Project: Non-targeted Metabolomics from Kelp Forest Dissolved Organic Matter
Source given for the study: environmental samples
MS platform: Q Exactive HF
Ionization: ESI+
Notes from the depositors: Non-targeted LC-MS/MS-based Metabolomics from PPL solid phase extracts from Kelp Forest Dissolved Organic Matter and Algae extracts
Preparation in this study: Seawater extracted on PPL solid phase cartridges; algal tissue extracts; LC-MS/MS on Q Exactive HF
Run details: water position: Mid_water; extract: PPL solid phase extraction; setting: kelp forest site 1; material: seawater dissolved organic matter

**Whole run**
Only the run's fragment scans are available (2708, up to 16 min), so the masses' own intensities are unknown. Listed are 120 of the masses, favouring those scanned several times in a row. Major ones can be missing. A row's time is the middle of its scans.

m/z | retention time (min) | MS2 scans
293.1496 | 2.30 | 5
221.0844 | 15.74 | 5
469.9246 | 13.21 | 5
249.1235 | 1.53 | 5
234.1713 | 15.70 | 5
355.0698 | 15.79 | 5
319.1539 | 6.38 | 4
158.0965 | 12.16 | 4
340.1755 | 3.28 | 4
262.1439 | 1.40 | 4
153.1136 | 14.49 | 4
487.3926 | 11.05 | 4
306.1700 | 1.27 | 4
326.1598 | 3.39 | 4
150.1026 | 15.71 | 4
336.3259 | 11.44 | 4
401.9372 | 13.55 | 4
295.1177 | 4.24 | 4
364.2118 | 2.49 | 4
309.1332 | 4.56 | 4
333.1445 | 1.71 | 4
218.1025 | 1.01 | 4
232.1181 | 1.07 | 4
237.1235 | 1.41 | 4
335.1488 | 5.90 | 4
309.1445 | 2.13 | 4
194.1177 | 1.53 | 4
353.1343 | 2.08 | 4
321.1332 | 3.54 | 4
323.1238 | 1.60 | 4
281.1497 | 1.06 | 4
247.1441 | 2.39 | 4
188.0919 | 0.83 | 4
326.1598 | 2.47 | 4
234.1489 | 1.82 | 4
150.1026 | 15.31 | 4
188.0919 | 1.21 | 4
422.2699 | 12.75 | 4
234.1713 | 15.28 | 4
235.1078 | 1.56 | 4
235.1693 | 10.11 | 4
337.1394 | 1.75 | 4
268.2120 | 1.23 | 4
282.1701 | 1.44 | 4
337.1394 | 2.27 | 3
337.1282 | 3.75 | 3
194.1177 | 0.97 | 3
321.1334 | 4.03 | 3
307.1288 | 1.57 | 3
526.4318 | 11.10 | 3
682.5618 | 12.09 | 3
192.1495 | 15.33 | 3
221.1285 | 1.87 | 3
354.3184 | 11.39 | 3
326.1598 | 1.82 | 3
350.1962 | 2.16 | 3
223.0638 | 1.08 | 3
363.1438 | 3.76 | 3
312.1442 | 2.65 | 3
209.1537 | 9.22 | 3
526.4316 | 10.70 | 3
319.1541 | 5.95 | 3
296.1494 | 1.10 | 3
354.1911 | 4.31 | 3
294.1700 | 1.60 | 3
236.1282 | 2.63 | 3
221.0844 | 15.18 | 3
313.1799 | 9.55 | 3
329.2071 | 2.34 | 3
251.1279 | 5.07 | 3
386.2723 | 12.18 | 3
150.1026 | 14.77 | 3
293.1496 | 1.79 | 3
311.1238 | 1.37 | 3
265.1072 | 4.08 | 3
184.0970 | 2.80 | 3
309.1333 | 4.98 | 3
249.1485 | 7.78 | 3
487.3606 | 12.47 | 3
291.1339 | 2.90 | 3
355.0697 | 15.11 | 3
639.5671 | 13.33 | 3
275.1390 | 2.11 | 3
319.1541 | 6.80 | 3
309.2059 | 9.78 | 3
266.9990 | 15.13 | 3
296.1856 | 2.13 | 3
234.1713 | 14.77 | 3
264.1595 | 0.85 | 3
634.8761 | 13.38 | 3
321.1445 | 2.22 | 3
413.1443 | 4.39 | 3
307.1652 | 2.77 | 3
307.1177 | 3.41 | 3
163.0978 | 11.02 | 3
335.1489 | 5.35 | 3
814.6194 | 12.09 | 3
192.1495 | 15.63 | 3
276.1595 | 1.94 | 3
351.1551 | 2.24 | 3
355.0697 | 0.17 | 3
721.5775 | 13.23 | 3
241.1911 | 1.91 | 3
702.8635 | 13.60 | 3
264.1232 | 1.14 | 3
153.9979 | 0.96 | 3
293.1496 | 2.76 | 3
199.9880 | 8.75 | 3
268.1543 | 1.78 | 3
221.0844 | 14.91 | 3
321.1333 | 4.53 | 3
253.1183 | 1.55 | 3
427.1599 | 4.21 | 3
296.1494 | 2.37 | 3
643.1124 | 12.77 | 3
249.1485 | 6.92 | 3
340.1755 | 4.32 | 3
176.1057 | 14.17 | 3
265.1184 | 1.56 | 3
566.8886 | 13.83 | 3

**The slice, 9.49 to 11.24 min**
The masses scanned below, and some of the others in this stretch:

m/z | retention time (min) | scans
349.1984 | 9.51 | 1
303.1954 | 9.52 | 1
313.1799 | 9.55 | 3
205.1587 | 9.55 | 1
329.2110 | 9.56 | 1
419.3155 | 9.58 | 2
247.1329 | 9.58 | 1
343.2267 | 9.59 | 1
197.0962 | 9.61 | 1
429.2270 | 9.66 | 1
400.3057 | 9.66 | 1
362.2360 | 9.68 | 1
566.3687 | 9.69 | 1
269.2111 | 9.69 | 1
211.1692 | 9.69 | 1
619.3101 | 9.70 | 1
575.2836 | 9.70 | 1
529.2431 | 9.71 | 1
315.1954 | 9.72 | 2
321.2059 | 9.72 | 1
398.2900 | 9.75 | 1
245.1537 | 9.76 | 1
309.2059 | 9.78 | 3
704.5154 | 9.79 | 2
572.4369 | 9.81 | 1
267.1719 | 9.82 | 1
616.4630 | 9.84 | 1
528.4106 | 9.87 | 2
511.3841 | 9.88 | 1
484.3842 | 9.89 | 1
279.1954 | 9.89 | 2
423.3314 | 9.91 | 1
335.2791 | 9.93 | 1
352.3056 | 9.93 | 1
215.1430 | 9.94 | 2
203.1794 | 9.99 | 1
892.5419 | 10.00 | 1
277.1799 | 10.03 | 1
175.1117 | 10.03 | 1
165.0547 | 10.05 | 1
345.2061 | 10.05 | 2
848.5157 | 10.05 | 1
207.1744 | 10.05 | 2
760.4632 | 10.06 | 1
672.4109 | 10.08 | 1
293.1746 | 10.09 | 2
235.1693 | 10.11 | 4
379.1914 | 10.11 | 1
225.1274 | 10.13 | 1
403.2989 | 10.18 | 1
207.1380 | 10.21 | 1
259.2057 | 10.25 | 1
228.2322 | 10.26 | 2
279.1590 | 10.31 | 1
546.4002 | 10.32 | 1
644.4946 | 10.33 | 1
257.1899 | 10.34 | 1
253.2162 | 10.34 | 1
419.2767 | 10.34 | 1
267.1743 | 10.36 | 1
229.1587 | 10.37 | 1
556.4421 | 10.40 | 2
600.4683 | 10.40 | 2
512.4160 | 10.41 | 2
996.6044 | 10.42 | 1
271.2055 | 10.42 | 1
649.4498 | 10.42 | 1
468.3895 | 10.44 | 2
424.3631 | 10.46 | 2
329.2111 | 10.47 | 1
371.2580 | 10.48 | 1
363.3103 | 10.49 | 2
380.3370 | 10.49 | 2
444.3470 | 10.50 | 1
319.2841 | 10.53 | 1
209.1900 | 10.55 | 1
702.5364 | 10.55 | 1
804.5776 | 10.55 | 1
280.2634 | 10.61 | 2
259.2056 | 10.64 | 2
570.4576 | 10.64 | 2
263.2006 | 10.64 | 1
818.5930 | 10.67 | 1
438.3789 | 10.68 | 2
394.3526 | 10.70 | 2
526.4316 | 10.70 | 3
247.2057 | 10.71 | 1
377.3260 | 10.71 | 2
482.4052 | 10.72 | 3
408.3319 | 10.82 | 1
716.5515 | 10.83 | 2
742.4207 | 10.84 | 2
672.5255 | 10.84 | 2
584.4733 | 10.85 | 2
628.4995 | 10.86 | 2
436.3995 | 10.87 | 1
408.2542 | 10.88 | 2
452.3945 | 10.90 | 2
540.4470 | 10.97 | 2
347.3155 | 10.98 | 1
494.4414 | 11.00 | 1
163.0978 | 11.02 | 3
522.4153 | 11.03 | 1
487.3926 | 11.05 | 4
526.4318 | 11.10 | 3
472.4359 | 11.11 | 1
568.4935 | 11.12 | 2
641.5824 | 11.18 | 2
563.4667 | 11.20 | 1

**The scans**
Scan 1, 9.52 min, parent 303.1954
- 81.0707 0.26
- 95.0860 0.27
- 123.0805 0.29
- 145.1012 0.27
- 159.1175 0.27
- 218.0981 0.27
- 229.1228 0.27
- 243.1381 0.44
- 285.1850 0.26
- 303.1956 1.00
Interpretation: The ion is C19H27O3+.
Fragment ions:
  81.0707 C6H9+
  95.0860 C7H11+
  123.0805 C8H11O+ (loss of C11H16O2)
  145.1012 C11H13+ (loss of C8H14O3)
  159.1175 C12H15+ (loss of C7H12O3)
  229.1228 C15H17O2+ (loss of C4H10O)
  243.1381 C16H19O2+ (loss of C3H8O)
  285.1850 C19H25O2+ (loss of H2O)
  303.1956 C19H27O3+ precursor

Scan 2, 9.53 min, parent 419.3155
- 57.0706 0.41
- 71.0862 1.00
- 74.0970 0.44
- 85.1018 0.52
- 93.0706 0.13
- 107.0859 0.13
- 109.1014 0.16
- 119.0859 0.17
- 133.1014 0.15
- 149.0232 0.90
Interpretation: Ion C26H43O4+, likely [M+H]+ of C26H42O4; structure open. Class: Benzene and substituted derivatives.
Fragment ions:
  57.0706 C4H9+
  71.0862 C5H11+
  85.1018 C6H13+
  93.0706 C7H9+
  107.0859 C8H11+
  109.1014 C8H13+
  119.0859 C9H11+
  133.1014 C10H13+
  149.0232 C8H5O3+

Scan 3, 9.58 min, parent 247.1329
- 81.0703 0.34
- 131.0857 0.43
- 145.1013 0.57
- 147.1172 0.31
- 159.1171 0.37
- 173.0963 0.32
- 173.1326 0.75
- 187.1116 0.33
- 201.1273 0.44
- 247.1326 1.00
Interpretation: The ion is C15H19O3+.
Fragment ions:
  81.0703 C6H9+ (loss of C9H10O3)
  131.0857 C10H11+ (loss of C5H8O3)
  145.1013 C11H13+ (loss of C4H6O3)
  147.1172 C11H15+ (loss of C4H4O3)
  159.1171 C12H15+ (loss of C3H4O3)
  173.0963 C12H13O+ (loss of C3H6O2)
  173.1326 C13H17+ (loss of C2H2O3)
  187.1116 C13H15O+ (loss of C2H4O2)
  201.1273 C14H17O+ (loss of CH2O2)
  247.1326 C15H19O3+ precursor

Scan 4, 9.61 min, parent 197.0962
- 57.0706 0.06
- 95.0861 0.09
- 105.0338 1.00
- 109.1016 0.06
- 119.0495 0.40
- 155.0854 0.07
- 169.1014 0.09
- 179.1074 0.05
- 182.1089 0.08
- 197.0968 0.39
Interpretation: The ion is C14H13O+.
Fragment ions:
  105.0338 C7H5O+ (loss of C7H8)
  119.0495 C8H7O+ (loss of C6H6)
  155.0854 C12H11+ (loss of C2H2O)
  169.1014 C13H13+ (loss of CO)
  197.0968 C14H13O+ precursor

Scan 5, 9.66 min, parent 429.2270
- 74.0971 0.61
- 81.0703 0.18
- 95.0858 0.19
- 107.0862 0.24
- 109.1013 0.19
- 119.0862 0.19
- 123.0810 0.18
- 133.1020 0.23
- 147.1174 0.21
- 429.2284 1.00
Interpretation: Tentative composition C25H33O6+.
Fragment ions:
  81.0703 C6H9+
  95.0858 C7H11+
  107.0862 C8H11+
  109.1013 C8H13+
  119.0862 C9H11+
  123.0810 C8H11O+
  133.1020 C10H13+
  147.1174 C11H15+
  429.2284 C25H33O6+ precursor

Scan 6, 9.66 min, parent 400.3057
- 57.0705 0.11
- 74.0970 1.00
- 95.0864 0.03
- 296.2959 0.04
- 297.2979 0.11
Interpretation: Ion C22H42NO5+, likely [M+H]+ of C22H41NO5; structure open.
Fragment ions:
  57.0705 C4H9+
  74.0970 C4H12N+
  296.2959 C19H38NO+ (loss of C3H4O4)

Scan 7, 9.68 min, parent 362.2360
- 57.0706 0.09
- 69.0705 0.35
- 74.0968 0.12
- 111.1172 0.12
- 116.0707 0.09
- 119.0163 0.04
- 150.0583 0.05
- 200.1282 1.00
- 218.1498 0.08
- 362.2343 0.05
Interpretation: Formula only (level 4): C18H35NO4S, [M+H]+.
Fragment ions:
  57.0706 C4H9+
  69.0705 C5H9+
  74.0968 C4H12N+
  111.1172 C8H15+
  116.0707 C5H10NO2+
  150.0583 C5H12NO2S+
  200.1282 C10H18NO3+ (loss of C8H18OS)
  362.2343 C18H36NO4S+ precursor

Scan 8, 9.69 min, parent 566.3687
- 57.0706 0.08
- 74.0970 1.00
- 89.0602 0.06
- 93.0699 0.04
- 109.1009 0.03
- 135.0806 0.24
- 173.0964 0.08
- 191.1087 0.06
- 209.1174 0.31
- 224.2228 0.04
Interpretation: Tentative formulas, best first: C31H52NO8+ 0.85. Under C31H52NO8+: fragments: 209.1174 C12H17O3+, 173.0964 C12H13O+, 135.0806 C9H11O+, 93.0699 C7H9+, 74.0970 C4H12N+, 57.0706 C4H9+.

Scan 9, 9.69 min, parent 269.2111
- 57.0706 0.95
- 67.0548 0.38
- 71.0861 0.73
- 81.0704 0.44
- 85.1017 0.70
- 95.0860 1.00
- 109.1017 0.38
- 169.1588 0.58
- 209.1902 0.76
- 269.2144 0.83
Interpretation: Precursor loses C2H4O2 to 209.1902. Low-mass fragments fit 169.1588 C11H21O+, 109.1017 C8H13+, 95.0860 C7H11+, 85.1017 C6H13+, 81.0704 C6H9+, 71.0861 C5H11+, 67.0548 C5H7+.

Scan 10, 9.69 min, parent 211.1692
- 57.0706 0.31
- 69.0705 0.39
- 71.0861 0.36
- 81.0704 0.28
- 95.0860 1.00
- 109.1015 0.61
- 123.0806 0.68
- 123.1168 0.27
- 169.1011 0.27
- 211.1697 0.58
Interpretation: Ion C13H23O2+, likely [M+H]+ of C13H22O2; structure open.
Fragment ions:
  57.0706 C4H9+ (loss of C9H14O2)
  69.0705 C5H9+ (loss of C8H14O2)
  71.0861 C5H11+ (loss of C8H12O2)
  81.0704 C6H9+ (loss of C7H14O2)
  95.0860 C7H11+ (loss of C6H12O2)
  109.1015 C8H13+ (loss of C5H10O2)
  123.0806 C8H11O+ (loss of C5H12O)
  123.1168 C9H15+ (loss of C4H8O2)
  211.1697 C13H23O2+ precursor

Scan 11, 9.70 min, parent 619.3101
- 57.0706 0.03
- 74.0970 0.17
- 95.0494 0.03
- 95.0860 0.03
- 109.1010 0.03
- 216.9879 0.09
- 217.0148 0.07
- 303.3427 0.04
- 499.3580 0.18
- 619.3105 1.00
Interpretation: Low-mass fragments fit 109.1010 C8H13+, 95.0860 C7H11+, 95.0494 C6H7O+, 74.0970 C4H12N+.

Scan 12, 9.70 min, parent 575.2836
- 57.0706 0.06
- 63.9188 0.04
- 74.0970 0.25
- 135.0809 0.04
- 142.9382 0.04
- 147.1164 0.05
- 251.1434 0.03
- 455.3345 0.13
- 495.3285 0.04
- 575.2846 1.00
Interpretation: Precursor loses SO3 to 495.3285. Low-mass fragments fit 135.0809 C9H11O+, 74.0970 C4H12N+.

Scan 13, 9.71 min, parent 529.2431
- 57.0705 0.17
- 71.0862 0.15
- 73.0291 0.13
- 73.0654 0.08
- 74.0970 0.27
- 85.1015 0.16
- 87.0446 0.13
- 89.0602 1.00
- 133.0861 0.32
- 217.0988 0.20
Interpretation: Low-mass fragments fit 133.0861 C6H13O3+, 89.0602 C4H9O2+, 87.0446 C4H7O2+, 85.1015 C6H13+, 74.0970 C4H12N+, 73.0654 C4H9O+, 71.0862 C5H11+, 57.0705 C4H9+.

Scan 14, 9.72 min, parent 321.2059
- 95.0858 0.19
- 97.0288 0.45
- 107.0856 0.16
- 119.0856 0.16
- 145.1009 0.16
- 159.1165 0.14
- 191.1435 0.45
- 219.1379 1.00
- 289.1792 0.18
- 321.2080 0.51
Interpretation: The ion is C19H29O4+.
Fragment ions:
  95.0858 C7H11+
  97.0288 C5H5O2+
  107.0856 C8H11+
  119.0856 C9H11+
  145.1009 C11H13+ (loss of C8H16O4)
  159.1165 C12H15+ (loss of C7H14O4)
  191.1435 C13H19O+ (loss of C6H10O3)
  219.1379 C14H19O2+ (loss of C5H10O2)
  321.2080 C19H29O4+ precursor

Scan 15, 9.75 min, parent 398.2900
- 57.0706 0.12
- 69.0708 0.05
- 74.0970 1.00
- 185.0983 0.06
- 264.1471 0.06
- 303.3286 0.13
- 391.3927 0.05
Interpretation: The ion is C22H40NO5+.
Fragment ions:
  57.0706 C4H9+
  69.0708 C5H9+
  74.0970 C4H12N+

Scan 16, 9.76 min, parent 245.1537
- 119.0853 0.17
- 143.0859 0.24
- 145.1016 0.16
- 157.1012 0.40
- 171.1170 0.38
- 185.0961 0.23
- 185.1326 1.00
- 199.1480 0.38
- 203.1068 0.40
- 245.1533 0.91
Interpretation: The ion is C16H21O2+.
Fragment ions:
  119.0853 C9H11+ (loss of C7H10O2)
  143.0859 C11H11+ (loss of C5H10O2)
  145.1016 C11H13+ (loss of C5H8O2)
  157.1012 C12H13+ (loss of C4H8O2)
  171.1170 C13H15+ (loss of C3H6O2)
  185.0961 C13H13O+ (loss of C3H8O)
  185.1326 C14H17+ (loss of C2H4O2)
  199.1480 C15H19+ (loss of CH2O2)
  203.1068 C13H15O2+ (loss of C3H6)
  245.1533 C16H21O2+ precursor

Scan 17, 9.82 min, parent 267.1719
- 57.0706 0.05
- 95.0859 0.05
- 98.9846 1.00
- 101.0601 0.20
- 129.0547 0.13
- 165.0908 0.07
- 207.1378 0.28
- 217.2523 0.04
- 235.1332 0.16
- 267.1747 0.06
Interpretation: Ion C12H28O4P+, likely [M+H]+ of C12H27O4P; structure open. Class: Organic phosphoric acids and derivatives.
Fragment ions:
  57.0706 C4H9+
  95.0859 C7H11+
  98.9846 H4O4P+ (loss of C12H24)
  267.1747 C12H28O4P+ precursor

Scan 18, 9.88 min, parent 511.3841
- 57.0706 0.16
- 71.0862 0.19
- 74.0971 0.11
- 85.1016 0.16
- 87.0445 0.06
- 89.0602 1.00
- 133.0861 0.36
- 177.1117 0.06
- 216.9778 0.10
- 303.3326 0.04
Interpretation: [M+H]+ of C26H54O9; a weak lead is CCCCCCCCCCOCCOCCOCCOCCOCCOCCOCCOCCO or something close to it. Class: Organooxygen compounds.
Fragment ions:
  57.0706 C4H9+
  71.0862 C5H11+
  85.1016 C6H13+
  87.0445 C4H7O2+
  89.0602 C4H9O2+
  133.0861 C6H13O3+
  177.1117 C8H17O4+

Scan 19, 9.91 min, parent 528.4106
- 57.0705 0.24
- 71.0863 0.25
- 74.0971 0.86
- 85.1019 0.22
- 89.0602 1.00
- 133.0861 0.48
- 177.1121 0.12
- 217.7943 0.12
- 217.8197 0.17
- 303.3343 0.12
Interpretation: Comes out with scan 18, and together they fit one molecule, C26H54O9, as [M+H]+ there and [M+NH4]+ here. The ion is then C26H58NO9+.
Fragment ions:
  57.0705 C4H9+
  71.0863 C5H11+
  85.1019 C6H13+
  89.0602 C4H9O2+
  133.0861 C6H13O3+
  177.1121 C8H17O4+

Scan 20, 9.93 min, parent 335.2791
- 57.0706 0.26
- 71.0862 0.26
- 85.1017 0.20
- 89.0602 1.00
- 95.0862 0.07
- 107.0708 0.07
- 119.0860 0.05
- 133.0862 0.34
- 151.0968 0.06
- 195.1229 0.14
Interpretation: [M+H]+ of C18H38O5; a weak lead is 2-[2-[2-(2-decoxyethoxy)ethoxy]ethoxy]ethanol, CCCCCCCCCCOCCOCCOCCOCCO or something close to it. Class: Organooxygen compounds.
Fragment ions:
  57.0706 C4H9+
  71.0862 C5H11+
  85.1017 C6H13+
  95.0862 C7H11+
  107.0708 C4H11O3+
  119.0860 C9H11+
  151.0968 C6H15O4+ (loss of C12H24O)
  195.1229 C8H19O5+ (loss of C10H20)

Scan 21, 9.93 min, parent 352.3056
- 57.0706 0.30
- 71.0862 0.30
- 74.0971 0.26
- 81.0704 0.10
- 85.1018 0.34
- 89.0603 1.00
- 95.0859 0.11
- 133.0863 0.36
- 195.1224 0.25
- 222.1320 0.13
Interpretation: Elutes with scan 20, and together they fit one molecule, C18H38O5, as [M+H]+ there and [M+NH4]+ here. The ion is then C18H42NO5+.
Fragment ions:
  57.0706 C4H9+
  71.0862 C5H11+
  81.0704 C6H9+
  85.1018 C6H13+
  95.0859 C7H11+
  195.1224 C8H19O5+ (loss of C10H23N)

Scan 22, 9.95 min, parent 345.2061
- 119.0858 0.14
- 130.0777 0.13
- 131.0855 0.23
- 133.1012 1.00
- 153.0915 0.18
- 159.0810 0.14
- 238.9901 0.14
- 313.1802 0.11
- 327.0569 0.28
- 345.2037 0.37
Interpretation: The ion is C21H29O4+.
Fragment ions:
  119.0858 C9H11+
  130.0777 C10H10+•
  131.0855 C10H11+
  133.1012 C10H13+
  153.0915 C9H13O2+ (loss of C12H16O2)
  159.0810 C11H11O+ (loss of C10H18O3)
  313.1802 C20H25O3+ (loss of CH4O)
  345.2037 C21H29O4+ precursor

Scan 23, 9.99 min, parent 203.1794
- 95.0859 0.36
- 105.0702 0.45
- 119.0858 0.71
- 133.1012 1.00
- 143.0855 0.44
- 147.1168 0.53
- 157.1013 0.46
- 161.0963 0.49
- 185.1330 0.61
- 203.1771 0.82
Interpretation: The ion is C15H23+.
Fragment ions:
  95.0859 C7H11+ (loss of C8H12)
  105.0702 C8H9+ (loss of C7H14)
  119.0858 C9H11+ (loss of C6H12)
  133.1012 C10H13+ (loss of C5H10)
  147.1168 C11H15+ (loss of C4H8)

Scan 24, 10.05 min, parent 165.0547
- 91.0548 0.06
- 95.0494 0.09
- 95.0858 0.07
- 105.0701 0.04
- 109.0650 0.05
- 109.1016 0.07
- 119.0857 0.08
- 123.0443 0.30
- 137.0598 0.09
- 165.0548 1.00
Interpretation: Level 3: related to the [M+H]+ ion of Hydroxyphenyllactic acid, O=C(O)C(O)Cc1ccc(O)cc1, with -H2O (-18.0106 Da). Ion formula C9H9O3+. The link is tentative.
Fragment ions:
  91.0548 C7H7+ (loss of C2H2O3)
  95.0494 C6H7O+ (loss of C3H2O2)
  109.0650 C7H9O+ (loss of C2O2)
  123.0443 C7H7O2+ (loss of C2H2O)
  137.0598 C8H9O2+ (loss of CO)
  165.0548 C9H9O3+ precursor

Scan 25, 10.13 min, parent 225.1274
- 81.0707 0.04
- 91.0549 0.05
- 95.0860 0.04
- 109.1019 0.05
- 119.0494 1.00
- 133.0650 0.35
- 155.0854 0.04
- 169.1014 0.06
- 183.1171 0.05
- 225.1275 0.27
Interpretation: The ion is C16H17O+.
Fragment ions:
  81.0707 C6H9+ (loss of C10H8O)
  91.0549 C7H7+ (loss of C9H10O)
  95.0860 C7H11+ (loss of C9H6O)
  109.1019 C8H13+ (loss of C8H4O)
  119.0494 C8H7O+ (loss of C8H10)
  133.0650 C9H9O+ (loss of C7H8)
  169.1014 C13H13+ (loss of C3H4O)
  183.1171 C14H15+ (loss of C2H2O)
  225.1275 C16H17O+ precursor

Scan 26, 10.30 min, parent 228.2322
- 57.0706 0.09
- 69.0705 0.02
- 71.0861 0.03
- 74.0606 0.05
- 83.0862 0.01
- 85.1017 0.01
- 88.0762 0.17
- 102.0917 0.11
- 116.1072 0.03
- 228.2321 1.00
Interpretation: Tetradecanamide, CCCCCCCCCCCCCC(N)=O or a close isomer (C14H29NO, [M+H]+). Class: Fatty Acyls.
Fragment ions:
  57.0706 C4H9+ (loss of C10H21NO)
  69.0705 C5H9+ (loss of C9H21NO)
  71.0861 C5H11+ (loss of C9H19NO)
  74.0606 C3H8NO+ (loss of C11H22)
  83.0862 C6H11+ (loss of C8H19NO)
  85.1017 C6H13+ (loss of C8H17NO)
  88.0762 C4H10NO+ (loss of C10H20)
  102.0917 C5H12NO+ (loss of C9H18)
  116.1072 C6H14NO+ (loss of C8H16)
  228.2321 C14H30NO+ precursor

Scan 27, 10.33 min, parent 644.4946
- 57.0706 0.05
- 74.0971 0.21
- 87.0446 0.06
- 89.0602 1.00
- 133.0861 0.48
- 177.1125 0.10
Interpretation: The ion is C32H70NO11+. Class: Organooxygen compounds.
Fragment ions:
  57.0706 C4H9+
  87.0446 C4H7O2+
  89.0602 C4H9O2+
  133.0861 C6H13O3+
  177.1125 C8H17O4+

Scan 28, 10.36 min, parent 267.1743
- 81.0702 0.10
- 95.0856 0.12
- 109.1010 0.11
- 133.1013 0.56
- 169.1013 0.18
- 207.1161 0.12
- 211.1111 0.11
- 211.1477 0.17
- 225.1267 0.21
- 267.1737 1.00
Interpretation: The ion is C19H23O+.
Fragment ions:
  81.0702 C6H9+ (loss of C13H14O)
  95.0856 C7H11+ (loss of C12H12O)
  109.1010 C8H13+ (loss of C11H10O)
  133.1013 C10H13+ (loss of C9H10O)
  169.1013 C13H13+ (loss of C6H10O)
  211.1477 C16H19+ (loss of C3H4O)
  267.1737 C19H23O+ precursor

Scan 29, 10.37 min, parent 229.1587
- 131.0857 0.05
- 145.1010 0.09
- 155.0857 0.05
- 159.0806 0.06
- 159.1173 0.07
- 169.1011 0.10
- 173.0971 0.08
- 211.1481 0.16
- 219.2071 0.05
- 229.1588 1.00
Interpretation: The ion is C16H21O+.
Fragment ions:
  131.0857 C10H11+ (loss of C6H10O)
  145.1010 C11H13+ (loss of C5H8O)
  155.0857 C12H11+ (loss of C4H10O)
  159.0806 C11H11O+ (loss of C5H10)
  159.1173 C12H15+ (loss of C4H6O)
  169.1011 C13H13+ (loss of C3H8O)
  173.0971 C12H13O+ (loss of C4H8)
  211.1481 C16H19+ (loss of H2O)
  229.1588 C16H21O+ precursor

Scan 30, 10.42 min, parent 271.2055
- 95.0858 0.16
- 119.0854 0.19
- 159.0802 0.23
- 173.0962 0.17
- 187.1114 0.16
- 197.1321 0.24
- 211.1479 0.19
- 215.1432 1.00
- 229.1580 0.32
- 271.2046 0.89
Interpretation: Precursor loses C3H6 to 229.1580, C4H8 to 215.1432. Low-mass fragments fit 119.0854 C9H11+, 95.0858 C7H11+.

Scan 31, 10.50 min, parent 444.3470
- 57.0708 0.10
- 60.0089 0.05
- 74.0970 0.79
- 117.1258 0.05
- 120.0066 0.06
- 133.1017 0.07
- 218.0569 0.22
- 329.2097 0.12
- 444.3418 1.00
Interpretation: Low-mass fragments fit 133.1017 C10H13+, 74.0970 C4H12N+.

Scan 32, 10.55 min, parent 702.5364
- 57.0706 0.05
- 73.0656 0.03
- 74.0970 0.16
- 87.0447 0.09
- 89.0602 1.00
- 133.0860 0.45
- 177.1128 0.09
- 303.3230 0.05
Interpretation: Ion C35H76NO12+, likely [M+NH4]+ of C35H72O12; structure open. Class: Organooxygen compounds.
Fragment ions:
  57.0706 C4H9+
  87.0447 C4H7O2+
  89.0602 C4H9O2+
  133.0860 C6H13O3+
  177.1128 C8H17O4+

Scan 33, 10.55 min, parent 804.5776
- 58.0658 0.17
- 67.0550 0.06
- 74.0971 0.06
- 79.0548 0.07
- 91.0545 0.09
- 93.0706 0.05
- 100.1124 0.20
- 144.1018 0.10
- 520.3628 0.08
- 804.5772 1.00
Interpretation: Low-mass fragments fit 144.1018 C7H14NO2+, 100.1124 C6H14N+, 91.0545 C7H7+, 79.0548 C6H7+.

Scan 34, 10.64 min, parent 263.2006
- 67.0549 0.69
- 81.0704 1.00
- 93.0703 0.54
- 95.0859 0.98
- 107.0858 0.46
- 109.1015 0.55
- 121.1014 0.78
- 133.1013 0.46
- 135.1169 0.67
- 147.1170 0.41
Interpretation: The ion is C17H27O2+. Class: Fatty Acyls.
Fragment ions:
  67.0549 C5H7+ (loss of C12H20O2)
  81.0704 C6H9+ (loss of C11H18O2)
  93.0703 C7H9+ (loss of C10H18O2)
  95.0859 C7H11+ (loss of C10H16O2)
  107.0858 C8H11+ (loss of C9H16O2)
  109.1015 C8H13+ (loss of C9H14O2)
  121.1014 C9H13+ (loss of C8H14O2)
  133.1013 C10H13+ (loss of C7H14O2)
  135.1169 C10H15+ (loss of C7H12O2)
  147.1170 C11H15+ (loss of C6H12O2)

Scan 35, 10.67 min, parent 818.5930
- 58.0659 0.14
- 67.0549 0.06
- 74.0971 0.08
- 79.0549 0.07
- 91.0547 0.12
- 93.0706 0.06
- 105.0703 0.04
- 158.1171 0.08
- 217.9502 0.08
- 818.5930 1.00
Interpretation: Low-mass fragments fit 105.0703 C8H9+, 93.0706 C7H9+, 91.0547 C7H7+, 79.0549 C6H7+, 74.0971 C4H12N+.

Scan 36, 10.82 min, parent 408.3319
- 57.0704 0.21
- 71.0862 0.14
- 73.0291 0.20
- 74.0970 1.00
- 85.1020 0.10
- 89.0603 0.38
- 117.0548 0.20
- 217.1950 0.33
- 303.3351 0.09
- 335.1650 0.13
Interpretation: The ion is C21H46NO6+.
Fragment ions:
  57.0704 C4H9+
  71.0862 C5H11+
  73.0291 C3H5O2+
  85.1020 C6H13+
  117.0548 C5H9O3+
  217.1950 C16H25+

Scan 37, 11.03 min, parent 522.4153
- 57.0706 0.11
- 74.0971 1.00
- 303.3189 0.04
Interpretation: Tentative formulas, best first: C31H56NO5+ 0.59. Under C31H56NO5+: fragment formulas: 74.0971 C4H12N+, 57.0706 C4H9+.

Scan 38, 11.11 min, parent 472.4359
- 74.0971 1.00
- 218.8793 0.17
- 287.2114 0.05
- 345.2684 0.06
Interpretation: The ion is C28H58NO4+. Class: Glycerolipids.
Fragment ions:
  74.0971 C4H12N+

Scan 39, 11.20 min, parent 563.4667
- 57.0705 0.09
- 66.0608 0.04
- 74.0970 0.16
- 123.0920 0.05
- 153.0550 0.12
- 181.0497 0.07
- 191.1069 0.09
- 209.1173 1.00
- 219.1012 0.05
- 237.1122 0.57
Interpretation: Ion C35H63O5+, likely [M+H]+ of C35H62O5; structure open.
Fragment ions:
  57.0705 C4H9+
  153.0550 C8H9O3+
  181.0497 C9H9O4+
  191.1069 C12H15O2+
  209.1173 C12H17O3+
  219.1012 C13H15O3+
  237.1122 C13H17O4+

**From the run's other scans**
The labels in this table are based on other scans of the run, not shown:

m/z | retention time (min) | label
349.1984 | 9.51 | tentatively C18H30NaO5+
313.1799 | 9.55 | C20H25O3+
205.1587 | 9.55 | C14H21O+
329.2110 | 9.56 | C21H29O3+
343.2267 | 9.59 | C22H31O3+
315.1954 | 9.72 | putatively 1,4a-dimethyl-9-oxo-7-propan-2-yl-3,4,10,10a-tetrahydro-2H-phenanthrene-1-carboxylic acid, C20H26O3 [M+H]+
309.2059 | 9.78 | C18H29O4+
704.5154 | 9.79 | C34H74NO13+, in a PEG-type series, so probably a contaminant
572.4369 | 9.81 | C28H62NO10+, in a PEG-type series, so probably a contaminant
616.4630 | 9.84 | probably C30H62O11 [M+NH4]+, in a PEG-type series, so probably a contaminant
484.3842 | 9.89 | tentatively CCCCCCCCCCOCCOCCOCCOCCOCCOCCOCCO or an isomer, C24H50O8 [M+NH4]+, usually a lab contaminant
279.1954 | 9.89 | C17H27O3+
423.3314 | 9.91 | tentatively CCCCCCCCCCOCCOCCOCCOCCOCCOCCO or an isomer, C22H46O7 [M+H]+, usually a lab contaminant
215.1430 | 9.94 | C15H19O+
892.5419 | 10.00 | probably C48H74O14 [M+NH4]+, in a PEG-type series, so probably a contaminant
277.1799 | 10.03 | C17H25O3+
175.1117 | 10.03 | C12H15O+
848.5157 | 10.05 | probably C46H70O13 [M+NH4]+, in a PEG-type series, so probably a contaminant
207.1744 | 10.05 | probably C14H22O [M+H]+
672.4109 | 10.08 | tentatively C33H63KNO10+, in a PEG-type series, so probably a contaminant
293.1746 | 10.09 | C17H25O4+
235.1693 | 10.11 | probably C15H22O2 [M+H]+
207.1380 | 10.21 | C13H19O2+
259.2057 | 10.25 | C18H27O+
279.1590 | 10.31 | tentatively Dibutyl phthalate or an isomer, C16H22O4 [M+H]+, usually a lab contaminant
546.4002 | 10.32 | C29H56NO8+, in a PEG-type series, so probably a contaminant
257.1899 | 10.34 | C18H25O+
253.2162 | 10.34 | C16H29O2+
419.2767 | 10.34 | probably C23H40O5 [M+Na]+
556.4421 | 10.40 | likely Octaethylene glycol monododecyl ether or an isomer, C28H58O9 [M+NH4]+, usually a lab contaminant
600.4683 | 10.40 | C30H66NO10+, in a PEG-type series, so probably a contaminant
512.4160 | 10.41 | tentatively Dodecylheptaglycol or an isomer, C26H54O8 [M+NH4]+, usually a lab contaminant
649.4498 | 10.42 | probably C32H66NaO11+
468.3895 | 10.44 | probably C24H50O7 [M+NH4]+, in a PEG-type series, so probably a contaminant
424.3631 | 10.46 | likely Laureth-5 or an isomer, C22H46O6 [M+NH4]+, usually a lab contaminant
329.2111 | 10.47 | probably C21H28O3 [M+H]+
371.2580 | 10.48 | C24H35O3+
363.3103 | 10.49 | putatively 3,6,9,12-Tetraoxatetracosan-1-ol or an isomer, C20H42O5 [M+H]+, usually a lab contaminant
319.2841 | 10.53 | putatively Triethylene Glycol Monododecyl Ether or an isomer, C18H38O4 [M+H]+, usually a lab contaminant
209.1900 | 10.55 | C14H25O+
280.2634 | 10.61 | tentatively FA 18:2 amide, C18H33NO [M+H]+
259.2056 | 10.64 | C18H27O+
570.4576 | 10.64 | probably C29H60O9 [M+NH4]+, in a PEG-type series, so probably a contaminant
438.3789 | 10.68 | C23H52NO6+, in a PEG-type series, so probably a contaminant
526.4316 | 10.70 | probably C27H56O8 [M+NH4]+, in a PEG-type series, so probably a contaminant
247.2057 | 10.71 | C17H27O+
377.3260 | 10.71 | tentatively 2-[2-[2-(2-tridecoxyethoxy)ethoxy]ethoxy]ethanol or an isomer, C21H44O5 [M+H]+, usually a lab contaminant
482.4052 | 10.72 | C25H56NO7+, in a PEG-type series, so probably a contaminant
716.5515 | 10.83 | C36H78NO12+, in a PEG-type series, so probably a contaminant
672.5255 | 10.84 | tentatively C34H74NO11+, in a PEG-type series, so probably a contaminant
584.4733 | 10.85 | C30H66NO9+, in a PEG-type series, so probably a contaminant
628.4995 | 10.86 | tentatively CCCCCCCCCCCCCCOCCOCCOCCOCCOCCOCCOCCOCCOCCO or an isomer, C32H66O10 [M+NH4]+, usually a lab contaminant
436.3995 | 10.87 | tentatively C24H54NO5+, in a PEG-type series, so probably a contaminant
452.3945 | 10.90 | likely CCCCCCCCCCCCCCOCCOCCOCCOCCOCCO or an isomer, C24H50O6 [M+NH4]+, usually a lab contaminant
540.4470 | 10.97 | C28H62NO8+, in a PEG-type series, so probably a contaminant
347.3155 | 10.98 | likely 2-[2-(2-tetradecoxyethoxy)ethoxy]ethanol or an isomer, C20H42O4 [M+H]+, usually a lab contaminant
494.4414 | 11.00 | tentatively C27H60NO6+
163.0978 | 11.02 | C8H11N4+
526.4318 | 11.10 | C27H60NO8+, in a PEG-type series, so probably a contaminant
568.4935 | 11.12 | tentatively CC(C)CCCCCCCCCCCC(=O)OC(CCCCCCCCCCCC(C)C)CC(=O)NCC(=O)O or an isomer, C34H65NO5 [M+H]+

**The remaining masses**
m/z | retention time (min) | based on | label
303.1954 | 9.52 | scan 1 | C19H27O3+
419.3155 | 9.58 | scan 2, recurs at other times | probably C26H42O4 [M+H]+ (perhaps background, or a peak's tail)
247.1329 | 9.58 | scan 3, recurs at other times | C15H19O3+ (perhaps background, or a peak's tail)
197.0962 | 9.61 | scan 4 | C14H13O+
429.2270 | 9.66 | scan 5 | tentatively C25H33O6+
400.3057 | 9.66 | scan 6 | probably C22H41NO5 [M+H]+
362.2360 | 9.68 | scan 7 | probably C18H35NO4S [M+H]+
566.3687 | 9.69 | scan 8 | unlabelled
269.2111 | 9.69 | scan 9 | unlabelled
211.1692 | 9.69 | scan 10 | probably C13H22O2 [M+H]+
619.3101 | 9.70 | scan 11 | unlabelled
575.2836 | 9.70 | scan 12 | unlabelled
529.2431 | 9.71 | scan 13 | unlabelled
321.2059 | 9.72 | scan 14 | C19H29O4+
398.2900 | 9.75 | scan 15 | C22H40NO5+
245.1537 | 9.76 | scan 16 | C16H21O2+
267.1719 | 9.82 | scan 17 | probably C12H27O4P [M+H]+
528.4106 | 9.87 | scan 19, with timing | probably [M+NH4]+ of the molecule that gives 511.3841 (tentatively CCCCCCCCCCOCCOCCOCCOCCOCCOCCOCCOCCO or an isomer), usually a lab contaminant
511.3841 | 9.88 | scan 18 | tentatively CCCCCCCCCCOCCOCCOCCOCCOCCOCCOCCOCCO or an isomer, C26H54O9 [M+H]+, usually a lab contaminant
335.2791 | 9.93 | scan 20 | tentatively 2-[2-[2-(2-decoxyethoxy)ethoxy]ethoxy]ethanol or an isomer, C18H38O5 [M+H]+, usually a lab contaminant
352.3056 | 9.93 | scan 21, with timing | probably [M+NH4]+ of the molecule that gives 335.2791 (C18H38O5), usually a lab contaminant
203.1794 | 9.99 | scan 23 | C15H23+
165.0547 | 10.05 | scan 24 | C9H9O3+
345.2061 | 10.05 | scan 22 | C21H29O4+
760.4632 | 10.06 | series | likely an ethoxylated polymer, in a series 44.026 Da apart in neutral mass
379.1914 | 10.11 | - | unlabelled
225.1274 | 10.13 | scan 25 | C16H17O+
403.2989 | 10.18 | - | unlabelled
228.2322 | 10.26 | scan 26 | Tetradecanamide or an isomer, C14H29NO [M+H]+, usually a lab contaminant
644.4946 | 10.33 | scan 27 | C32H70NO11+, in a PEG-type series, so probably a contaminant
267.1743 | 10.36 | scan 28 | C19H23O+
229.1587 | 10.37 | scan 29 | C16H21O+
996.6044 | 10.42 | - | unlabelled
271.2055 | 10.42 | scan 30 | unlabelled
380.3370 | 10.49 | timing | probably [M+NH4]+ of the molecule that gives 363.3103 (putatively 3,6,9,12-Tetraoxatetracosan-1-ol or an isomer), usually a lab contaminant
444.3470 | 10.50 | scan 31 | unlabelled
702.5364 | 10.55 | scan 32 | probably C35H72O12 [M+NH4]+
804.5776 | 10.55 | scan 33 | unlabelled
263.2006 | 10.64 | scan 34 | C17H27O2+
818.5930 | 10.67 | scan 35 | unlabelled
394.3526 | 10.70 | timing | probably [M+NH4]+ of the molecule that gives 377.3260 (C21H44O5), usually a lab contaminant
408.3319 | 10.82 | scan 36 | C21H46NO6+
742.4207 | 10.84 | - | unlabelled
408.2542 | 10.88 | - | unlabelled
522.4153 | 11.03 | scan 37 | unlabelled
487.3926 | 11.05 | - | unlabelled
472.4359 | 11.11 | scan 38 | C28H58NO4+
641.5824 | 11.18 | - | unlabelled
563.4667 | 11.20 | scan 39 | probably C35H62O5 [M+H]+

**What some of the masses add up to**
- At 9.88 min, 2 masses probably come from one molecule, tentatively CCCCCCCCCCOCCOCCOCCOCCOCCOCCOCCOCCO or an isomer (C26H54O9), usually a lab contaminant: 511.3841 [M+H]+ and 528.4106 [M+NH4]+.
- At 9.93 min, 2 masses probably come from one molecule, tentatively 2-[2-[2-(2-decoxyethoxy)ethoxy]ethoxy]ethanol or an isomer (C18H38O5), usually a lab contaminant: 335.2791 [M+H]+ and 352.3056 [M+NH4]+.
- At 10.49 min, 2 masses probably come from one molecule, putatively 3,6,9,12-Tetraoxatetracosan-1-ol or an isomer (C20H42O5), usually a lab contaminant: 363.3103 [M+H]+ and 380.3370 [M+NH4]+.
- At 10.71 min, 2 masses probably come from one molecule, tentatively 2-[2-[2-(2-tridecoxyethoxy)ethoxy]ethoxy]ethanol or an isomer (C21H44O5), usually a lab contaminant: 377.3260 [M+H]+ and 394.3526 [M+NH4]+.